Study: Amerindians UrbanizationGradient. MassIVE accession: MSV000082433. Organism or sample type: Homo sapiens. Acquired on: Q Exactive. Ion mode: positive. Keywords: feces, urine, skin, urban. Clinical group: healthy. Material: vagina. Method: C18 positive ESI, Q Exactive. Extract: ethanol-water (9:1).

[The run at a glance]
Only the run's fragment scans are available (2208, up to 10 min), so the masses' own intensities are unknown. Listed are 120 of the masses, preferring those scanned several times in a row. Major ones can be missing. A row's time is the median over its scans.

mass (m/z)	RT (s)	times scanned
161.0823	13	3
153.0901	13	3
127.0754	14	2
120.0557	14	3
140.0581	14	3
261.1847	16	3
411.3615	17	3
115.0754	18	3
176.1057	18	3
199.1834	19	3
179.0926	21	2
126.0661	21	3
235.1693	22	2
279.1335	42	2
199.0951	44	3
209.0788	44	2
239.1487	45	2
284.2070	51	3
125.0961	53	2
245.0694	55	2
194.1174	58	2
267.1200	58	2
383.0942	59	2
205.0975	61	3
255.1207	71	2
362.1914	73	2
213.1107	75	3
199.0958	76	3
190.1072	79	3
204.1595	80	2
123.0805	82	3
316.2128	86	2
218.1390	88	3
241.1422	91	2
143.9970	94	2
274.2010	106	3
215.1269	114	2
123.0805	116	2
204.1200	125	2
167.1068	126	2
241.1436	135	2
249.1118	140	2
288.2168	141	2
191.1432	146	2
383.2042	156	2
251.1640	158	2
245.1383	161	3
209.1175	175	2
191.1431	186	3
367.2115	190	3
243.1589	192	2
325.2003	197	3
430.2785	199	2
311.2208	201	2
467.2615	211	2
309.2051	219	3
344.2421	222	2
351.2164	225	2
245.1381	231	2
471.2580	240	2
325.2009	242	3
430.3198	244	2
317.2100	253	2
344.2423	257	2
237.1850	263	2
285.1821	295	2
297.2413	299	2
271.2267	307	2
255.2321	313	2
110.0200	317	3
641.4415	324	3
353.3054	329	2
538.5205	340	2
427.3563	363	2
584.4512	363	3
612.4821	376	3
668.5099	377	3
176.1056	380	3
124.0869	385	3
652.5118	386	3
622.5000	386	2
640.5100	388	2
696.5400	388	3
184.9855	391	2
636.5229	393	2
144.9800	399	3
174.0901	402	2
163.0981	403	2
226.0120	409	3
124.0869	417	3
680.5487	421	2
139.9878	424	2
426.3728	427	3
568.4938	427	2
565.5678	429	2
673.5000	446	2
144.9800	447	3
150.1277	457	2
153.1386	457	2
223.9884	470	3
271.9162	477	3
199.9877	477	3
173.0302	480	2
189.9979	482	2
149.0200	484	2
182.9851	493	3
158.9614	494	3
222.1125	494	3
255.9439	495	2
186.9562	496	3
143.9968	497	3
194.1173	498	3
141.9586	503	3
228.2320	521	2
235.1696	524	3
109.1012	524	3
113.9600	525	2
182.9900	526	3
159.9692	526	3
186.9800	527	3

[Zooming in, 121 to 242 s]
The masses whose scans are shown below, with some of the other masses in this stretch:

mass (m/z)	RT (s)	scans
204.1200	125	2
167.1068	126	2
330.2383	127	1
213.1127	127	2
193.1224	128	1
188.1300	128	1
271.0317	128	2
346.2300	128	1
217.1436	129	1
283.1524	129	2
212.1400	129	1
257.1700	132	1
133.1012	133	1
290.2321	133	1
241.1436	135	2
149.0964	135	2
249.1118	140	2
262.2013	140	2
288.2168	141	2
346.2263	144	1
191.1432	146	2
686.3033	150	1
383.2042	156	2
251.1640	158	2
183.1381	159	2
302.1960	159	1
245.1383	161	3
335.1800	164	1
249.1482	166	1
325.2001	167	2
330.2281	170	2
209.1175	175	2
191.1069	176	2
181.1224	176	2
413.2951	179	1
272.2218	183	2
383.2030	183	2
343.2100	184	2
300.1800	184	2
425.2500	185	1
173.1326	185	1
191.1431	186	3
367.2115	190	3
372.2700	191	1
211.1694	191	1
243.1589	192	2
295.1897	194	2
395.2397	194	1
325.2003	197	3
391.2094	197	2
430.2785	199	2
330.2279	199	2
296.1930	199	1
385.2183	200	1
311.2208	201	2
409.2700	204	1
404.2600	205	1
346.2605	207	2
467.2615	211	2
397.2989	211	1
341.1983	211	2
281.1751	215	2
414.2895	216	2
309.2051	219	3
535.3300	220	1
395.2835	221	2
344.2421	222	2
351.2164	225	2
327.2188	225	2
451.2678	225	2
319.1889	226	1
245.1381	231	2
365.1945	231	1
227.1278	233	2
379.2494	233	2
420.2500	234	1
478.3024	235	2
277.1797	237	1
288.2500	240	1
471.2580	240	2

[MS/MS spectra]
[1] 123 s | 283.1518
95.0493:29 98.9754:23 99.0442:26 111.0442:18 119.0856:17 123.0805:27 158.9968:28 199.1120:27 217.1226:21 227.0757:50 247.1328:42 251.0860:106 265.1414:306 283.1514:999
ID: Best ion formula, uncertain: C13H24NaO5+. A better scan would help confirm this.
Peaks: 95.0493 C6H7O+; 99.0442 C5H7O2+; 111.0442 C6H7O2+; 119.0856 C9H11+; 265.1414 C13H22NaO4+ loss of H2O; 283.1514 precursor

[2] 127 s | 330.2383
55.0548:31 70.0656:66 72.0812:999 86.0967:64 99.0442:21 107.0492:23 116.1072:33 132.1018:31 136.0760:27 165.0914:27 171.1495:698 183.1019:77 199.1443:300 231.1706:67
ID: C16H32N3O4+; most likely C16H31N3O4 as [M+H]+. No structure assigned.
Candidates for C16H31N3O4 [M+H]+, with the chance of each: Val-Val-Leu, CC(C)CC(NC(=O)C(NC(=O)C(N)C(C)C)C(C)C)C(=O)O (0.29); Val-Val-Ile, CCC(C)C(NC(=O)C(NC(=O)C(N)C(C)C)C(C)C)C(=O)O (0.18); something else (0.53)
Peaks: 70.0656 C4H8N+; 72.0812 C4H10N+; 86.0967 C5H12N+; 171.1495 C9H19N2O+; 183.1019 C10H15O3+; 199.1443 C10H19N2O2+; 231.1706 C11H23N2O3+ loss of C5H9NO

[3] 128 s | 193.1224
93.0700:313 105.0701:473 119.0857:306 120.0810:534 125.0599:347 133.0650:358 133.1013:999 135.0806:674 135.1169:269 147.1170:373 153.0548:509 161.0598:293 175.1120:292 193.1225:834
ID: Neutral losses: H2O to 175.1120, CH2O2 to 147.1170, C5H8 to 125.0599. Low-mass fragments fit 147.1170 C11H15+, 120.0810 C8H10N+, 119.0857 C9H11+, 105.0701 C8H9+, 93.0700 C7H9+. Often a marker: 120.0810 (phenylalanine immonium); isomers are possible. Formula: undetermined. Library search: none.

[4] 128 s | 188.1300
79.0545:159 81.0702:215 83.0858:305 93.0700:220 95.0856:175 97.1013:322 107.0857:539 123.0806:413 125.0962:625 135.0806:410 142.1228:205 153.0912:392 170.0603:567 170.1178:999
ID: C9H18NO3+; most likely C9H17NO3 as [M+H]+. No structure assigned.
Peaks: 79.0545 C6H7+; 81.0702 C6H9+; 83.0858 C6H11+; 93.0700 C7H9+; 95.0856 C7H11+ loss of C2H7NO3; 97.1013 C7H13+ loss of C2H5NO3; 107.0857 C8H11+; 135.0806 C9H11O+ loss of 2 H2O + NH3; 142.1228 C8H16NO+ loss of CH2O2; 153.0912 C9H13O2+ loss of H2O + NH3; 170.1178 C9H16NO2+ loss of H2O

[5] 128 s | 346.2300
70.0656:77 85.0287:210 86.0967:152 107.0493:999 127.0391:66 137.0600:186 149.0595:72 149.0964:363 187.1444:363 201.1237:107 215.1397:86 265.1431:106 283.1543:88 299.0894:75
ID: Low-mass fragments fit 86.0967 C5H12N+, 85.0287 C4H5O2+, 70.0656 C4H8N+. Often a marker: 86.0967 (leucine or isoleucine immonium); isomers are possible. Formula: undetermined. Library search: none.

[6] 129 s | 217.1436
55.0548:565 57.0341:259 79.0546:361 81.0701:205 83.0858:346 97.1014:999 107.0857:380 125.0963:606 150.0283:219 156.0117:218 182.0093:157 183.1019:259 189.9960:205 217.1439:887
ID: A weak lead: MG 8:1, C11H20O4, [M+H]+.
Peaks: 55.0548 C4H7+; 57.0341 C3H5O+; 79.0546 C6H7+; 81.0701 C6H9+; 83.0858 C6H11+; 97.1014 C7H13+; 107.0857 C8H11+; 183.1019 C10H15O3+; 217.1439 precursor

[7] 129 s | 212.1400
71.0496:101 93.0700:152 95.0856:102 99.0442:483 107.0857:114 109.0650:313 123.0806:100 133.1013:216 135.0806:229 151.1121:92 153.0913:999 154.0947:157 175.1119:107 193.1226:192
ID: Ranked ion formulas (unconfirmed): C8H23NO3P+ 0.61; C10H18N3O2+ 0.12. Under C8H23NO3P+: assigned ions: 107.0857 C8H11+, 95.0856 C7H11+, 93.0700 C7H9+. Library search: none.

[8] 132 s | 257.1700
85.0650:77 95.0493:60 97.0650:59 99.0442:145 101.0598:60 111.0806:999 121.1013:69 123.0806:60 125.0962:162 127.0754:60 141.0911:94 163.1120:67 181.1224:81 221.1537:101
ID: Formula: undetermined. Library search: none.

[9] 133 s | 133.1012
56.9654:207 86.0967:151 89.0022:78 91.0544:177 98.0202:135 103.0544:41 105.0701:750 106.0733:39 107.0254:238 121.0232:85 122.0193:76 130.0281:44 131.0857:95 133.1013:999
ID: Neutral losses: C2H4 to 105.0701, C3H6 to 91.0544. Low-mass fragments fit 131.0857 C10H11+, 105.0701 C8H9+, 103.0544 C8H7+, 91.0544 C7H7+. Often a marker: 91.0544 (benzyl or tropylium); isomers are possible. Formula: undetermined. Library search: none.

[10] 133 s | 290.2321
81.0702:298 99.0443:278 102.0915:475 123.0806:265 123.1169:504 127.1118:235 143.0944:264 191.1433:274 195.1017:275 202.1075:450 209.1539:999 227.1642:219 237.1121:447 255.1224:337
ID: Best ion formula, uncertain: C15H32NO4+. A better scan would help confirm this.
Peaks: 81.0702 C6H9+; 99.0443 C5H7O2+; 123.1169 C9H15+; 127.1118 C8H15O+; 191.1433 C13H19O+; 209.1539 C13H21O2+; 227.1642 C13H23O3+

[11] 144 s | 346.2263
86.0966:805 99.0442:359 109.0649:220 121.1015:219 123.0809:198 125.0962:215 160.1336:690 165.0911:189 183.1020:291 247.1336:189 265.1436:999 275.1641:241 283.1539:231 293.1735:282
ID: Low-mass fragments fit 86.0966 C5H12N+. Often a marker: 86.0966 (leucine or isoleucine immonium); isomers are possible. Formula: undetermined. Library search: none.

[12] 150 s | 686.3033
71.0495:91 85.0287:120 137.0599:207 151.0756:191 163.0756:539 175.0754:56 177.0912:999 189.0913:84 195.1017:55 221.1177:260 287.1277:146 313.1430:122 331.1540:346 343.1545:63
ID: C32H48NO15+; most likely C32H44O15 as [M+NH4]+. No structure assigned. Class: 2-arylbenzofuran flavonoids.
Candidates for C32H44O15 [M+NH4]+, with the chance of each: COc1cc(C2Oc3c(OC)cc(CCCO)cc3C2COC2OC(COC3OC(C)C(O)C(O)C3O)C(O)C(O)C2O)ccc1O (0.18); COc1cc(C2Oc3c(OC)cc(CCCOC4OC(CO)C(O)C(O)C4O)cc3C2COC2OC(C)C(O)C(O)C2O)ccc1O (0.14); COc1cc(C2Oc3c(OC)cc(CCCO)cc3C2COC2OC(CO)C(O)C(O)C2O)ccc1OC1OC(C)C(O)C(O)C1O (in silico) (0.06); something else (0.62)
Peaks: 71.0495 C4H7O+; 85.0287 C4H5O2+; 137.0599 C8H9O2+; 151.0756 C9H11O2+; 163.0756 C10H11O2+; 175.0754 C11H11O2+; 177.0912 C11H13O2+; 189.0913 C12H13O2+; 195.1017 C11H15O3+; 221.1177 C13H17O3+; 287.1277 C17H19O4+; 313.1430 C19H21O4+; 331.1540 C19H23O5+; 343.1545 C20H23O5+

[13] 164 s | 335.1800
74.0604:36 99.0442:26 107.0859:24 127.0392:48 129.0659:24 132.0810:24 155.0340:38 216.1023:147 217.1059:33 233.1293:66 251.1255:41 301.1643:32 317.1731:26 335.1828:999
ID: Low-mass fragments fit 132.0810 C9H10N+, 129.0659 C5H9N2O2+, 107.0859 C8H11+, 74.0604 C3H8NO+. Formula: undetermined. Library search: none.

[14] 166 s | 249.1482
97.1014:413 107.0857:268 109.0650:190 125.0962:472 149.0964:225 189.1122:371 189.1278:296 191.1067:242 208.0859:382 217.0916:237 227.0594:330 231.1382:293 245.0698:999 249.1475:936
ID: Composition C15H21O3+; not identified further.
Peaks: 97.1014 C7H13+; 107.0857 C8H11+; 109.0650 C7H9O+; 149.0964 C10H13O+; 189.1278 C13H17O+ loss of C2H4O2; 191.1067 C12H15O2+ loss of C3H6O; 231.1382 C15H19O2+ loss of H2O; 249.1475 precursor

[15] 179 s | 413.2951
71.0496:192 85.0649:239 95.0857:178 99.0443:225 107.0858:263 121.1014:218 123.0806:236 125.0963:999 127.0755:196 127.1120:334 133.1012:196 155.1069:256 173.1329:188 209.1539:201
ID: Low-mass fragments fit 173.1329 C13H17+, 107.0858 C8H11+, 95.0857 C7H11+, 71.0496 C4H7O+. Formula: undetermined. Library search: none.

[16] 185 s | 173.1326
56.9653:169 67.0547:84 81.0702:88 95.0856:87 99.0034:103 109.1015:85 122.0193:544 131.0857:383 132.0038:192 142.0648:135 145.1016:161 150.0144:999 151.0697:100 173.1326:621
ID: Best ion formula, uncertain: C13H17+. Much of the strong signal is not assigned to this ion.

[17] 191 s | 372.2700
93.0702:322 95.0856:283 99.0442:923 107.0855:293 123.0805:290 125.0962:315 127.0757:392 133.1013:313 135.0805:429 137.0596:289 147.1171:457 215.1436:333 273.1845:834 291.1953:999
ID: Low-mass fragments fit 147.1171 C11H15+, 107.0855 C8H11+, 95.0856 C7H11+, 93.0702 C7H9+. Formula: undetermined. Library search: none.

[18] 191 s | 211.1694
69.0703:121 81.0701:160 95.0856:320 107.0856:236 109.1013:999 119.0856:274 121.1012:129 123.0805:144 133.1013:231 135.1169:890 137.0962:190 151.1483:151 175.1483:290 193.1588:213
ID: C13H23O2+; most likely C13H22O2 as [M+H]+. No structure assigned.
Peaks: 69.0703 C5H9+; 81.0701 C6H9+; 95.0856 C7H11+; 107.0856 C8H11+; 109.1013 C8H13+; 137.0962 C9H13O+ loss of C4H10O; 151.1483 C11H19+ loss of C2H4O2; 175.1483 C13H19+ loss of 2 H2O; 193.1588 C13H21O+ loss of H2O

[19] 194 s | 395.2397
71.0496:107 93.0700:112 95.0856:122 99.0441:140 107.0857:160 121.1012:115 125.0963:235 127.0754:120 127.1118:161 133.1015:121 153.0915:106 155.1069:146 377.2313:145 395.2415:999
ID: Neutral losses: H2O to 377.2313. Low-mass fragments fit 107.0857 C8H11+, 95.0856 C7H11+, 93.0700 C7H9+, 71.0496 C4H7O+. Ranked ion formulas (unconfirmed): C17H35N2O8+ 0.44; C20H36NaO6+ 0.12. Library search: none.

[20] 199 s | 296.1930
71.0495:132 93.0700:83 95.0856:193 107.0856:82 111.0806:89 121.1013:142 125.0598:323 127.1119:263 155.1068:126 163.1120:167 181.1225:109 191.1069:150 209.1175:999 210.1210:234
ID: Low-mass fragments fit 95.0856 C7H11+, 93.0700 C7H9+, 71.0495 C4H7O+. Formula: undetermined. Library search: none.

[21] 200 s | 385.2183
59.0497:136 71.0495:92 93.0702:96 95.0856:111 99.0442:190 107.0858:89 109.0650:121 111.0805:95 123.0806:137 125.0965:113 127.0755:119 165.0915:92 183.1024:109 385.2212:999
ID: Best ion formula, uncertain: C18H34NaO7+. This ion alone may not settle the call.
Peaks: 59.0497 C3H7O+; 71.0495 C4H7O+; 93.0702 C7H9+; 95.0856 C7H11+; 99.0442 C5H7O2+; 107.0858 C8H11+; 109.0650 C7H9O+; 111.0805 C7H11O+; 127.0755 C7H11O2+; 165.0915 C10H13O2+; 183.1024 C10H15O3+; 385.2212 precursor

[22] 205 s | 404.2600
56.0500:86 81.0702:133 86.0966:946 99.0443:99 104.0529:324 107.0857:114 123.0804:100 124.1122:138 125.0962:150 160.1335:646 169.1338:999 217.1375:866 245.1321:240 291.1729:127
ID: Low-mass fragments fit 124.1122 C8H14N+, 107.0857 C8H11+, 86.0966 C5H12N+, 81.0702 C6H9+, 56.0500 C3H6N+. Often a marker: 86.0966 (leucine or isoleucine immonium); isomers are possible. Formula: undetermined. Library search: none.

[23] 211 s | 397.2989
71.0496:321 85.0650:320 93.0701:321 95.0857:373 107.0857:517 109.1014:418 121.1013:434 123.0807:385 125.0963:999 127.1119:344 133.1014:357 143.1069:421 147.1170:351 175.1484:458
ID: Low-mass fragments fit 147.1170 C11H15+, 109.1014 C8H13+, 107.0857 C8H11+, 95.0857 C7H11+, 93.0701 C7H9+, 71.0496 C4H7O+. Formula: undetermined. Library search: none.

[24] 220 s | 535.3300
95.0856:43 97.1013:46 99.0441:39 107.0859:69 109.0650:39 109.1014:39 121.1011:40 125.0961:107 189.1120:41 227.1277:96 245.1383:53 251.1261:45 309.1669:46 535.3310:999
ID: Low-mass fragments fit 109.1014 C8H13+, 107.0859 C8H11+, 97.1013 C7H13+, 95.0856 C7H11+. Formula: undetermined. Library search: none.

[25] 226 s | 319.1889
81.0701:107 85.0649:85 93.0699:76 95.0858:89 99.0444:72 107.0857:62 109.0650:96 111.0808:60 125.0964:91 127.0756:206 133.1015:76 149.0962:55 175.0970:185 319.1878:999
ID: Ranked ion formulas (unconfirmed): C19H27O4+ 0.87; C17H28NaO4+ 0.09. Under C19H27O4+: fragments: 175.0970 C8H15O4+, 149.0962 C10H13O+, 127.0756 C7H11O2+, 111.0808 C7H11O+, 109.0650 C7H9O+, 107.0857 C8H11+, 99.0444 C5H7O2+, 95.0858 C7H11+, 93.0699 C7H9+, 85.0649 C5H9O+, 81.0701 C6H9+. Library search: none. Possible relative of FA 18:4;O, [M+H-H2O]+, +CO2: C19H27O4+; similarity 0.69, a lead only.

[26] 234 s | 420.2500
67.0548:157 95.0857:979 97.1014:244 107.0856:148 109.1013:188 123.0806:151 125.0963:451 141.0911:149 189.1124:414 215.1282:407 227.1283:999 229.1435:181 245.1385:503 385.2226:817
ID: Low-mass fragments fit 109.1013 C8H13+, 107.0856 C8H11+, 97.1014 C7H13+, 95.0857 C7H11+, 67.0548 C5H7+. Formula: undetermined. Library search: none.

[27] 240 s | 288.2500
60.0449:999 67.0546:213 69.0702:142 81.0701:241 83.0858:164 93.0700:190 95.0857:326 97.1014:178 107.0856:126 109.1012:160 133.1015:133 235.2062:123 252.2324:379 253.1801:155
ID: Low-mass fragments fit 83.0858 C6H11+, 81.0701 C6H9+, 69.0702 C5H9+, 67.0546 C5H7+, 60.0449 C2H6NO+. Formula: undetermined. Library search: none.

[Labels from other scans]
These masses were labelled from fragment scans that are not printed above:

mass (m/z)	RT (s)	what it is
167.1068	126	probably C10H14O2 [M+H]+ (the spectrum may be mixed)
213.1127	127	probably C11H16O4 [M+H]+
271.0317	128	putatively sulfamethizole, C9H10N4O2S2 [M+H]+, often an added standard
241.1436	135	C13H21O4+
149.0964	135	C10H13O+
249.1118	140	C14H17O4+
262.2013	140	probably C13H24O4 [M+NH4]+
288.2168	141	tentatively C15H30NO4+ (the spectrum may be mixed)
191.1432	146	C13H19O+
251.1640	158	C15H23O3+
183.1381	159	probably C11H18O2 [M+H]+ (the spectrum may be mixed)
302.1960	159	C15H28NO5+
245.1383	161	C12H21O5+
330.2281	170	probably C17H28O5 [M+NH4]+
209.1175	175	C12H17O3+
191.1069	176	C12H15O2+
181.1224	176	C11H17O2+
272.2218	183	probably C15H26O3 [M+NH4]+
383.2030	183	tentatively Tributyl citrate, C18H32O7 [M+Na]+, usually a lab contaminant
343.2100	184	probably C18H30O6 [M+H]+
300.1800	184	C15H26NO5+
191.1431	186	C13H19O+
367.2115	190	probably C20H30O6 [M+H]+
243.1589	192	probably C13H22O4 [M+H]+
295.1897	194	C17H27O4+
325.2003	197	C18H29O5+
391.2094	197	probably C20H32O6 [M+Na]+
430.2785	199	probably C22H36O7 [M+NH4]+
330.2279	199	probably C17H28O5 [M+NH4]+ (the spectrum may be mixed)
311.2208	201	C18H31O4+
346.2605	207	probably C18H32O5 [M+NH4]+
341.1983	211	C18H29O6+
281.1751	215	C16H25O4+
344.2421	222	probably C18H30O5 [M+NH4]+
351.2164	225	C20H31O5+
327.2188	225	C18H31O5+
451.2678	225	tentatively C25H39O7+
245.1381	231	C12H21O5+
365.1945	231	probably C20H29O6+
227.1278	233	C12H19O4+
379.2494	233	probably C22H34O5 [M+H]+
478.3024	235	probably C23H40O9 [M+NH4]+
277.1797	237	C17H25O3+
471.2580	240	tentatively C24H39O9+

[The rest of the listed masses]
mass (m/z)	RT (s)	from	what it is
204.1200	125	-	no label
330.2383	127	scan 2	probably C16H31N3O4 [M+H]+
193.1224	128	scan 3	no label
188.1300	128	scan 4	probably C9H17NO3 [M+H]+
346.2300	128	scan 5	no label
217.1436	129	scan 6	tentatively MG 8:1, C11H20O4 [M+H]+
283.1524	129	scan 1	tentatively C13H24NaO5+
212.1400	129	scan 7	no label
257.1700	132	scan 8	no label
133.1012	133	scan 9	no label
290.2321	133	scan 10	tentatively C15H32NO4+
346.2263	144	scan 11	no label
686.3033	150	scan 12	probably C32H44O15 [M+NH4]+
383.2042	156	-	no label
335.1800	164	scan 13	no label
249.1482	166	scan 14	C15H21O3+
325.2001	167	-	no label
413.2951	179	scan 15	no label
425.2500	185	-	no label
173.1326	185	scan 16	tentatively C13H17+ (the spectrum may be mixed)
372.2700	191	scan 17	no label
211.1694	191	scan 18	probably C13H22O2 [M+H]+
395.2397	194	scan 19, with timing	probably [M+H-H2O]+ of the molecule that gives 430.2785 (C22H36O7)
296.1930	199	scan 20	no label
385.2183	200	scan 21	tentatively C18H34NaO7+
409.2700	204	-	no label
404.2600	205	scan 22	no label
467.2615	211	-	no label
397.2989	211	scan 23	no label
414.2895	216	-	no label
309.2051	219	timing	probably [M+H-H2O]+ of the molecule that gives 344.2421 (C18H30O5)
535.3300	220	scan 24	no label
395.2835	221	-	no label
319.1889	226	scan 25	no label
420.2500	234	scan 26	no label
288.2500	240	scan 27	no label

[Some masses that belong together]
- At 199 s, 2 masses probably come from one molecule, C22H36O7: 430.2785 [M+NH4]+ and 395.2397 [M+H-H2O]+.
- At 222 s, 2 masses probably come from one molecule, C18H30O5: 344.2421 [M+NH4]+ and 309.2051 [M+H-H2O]+.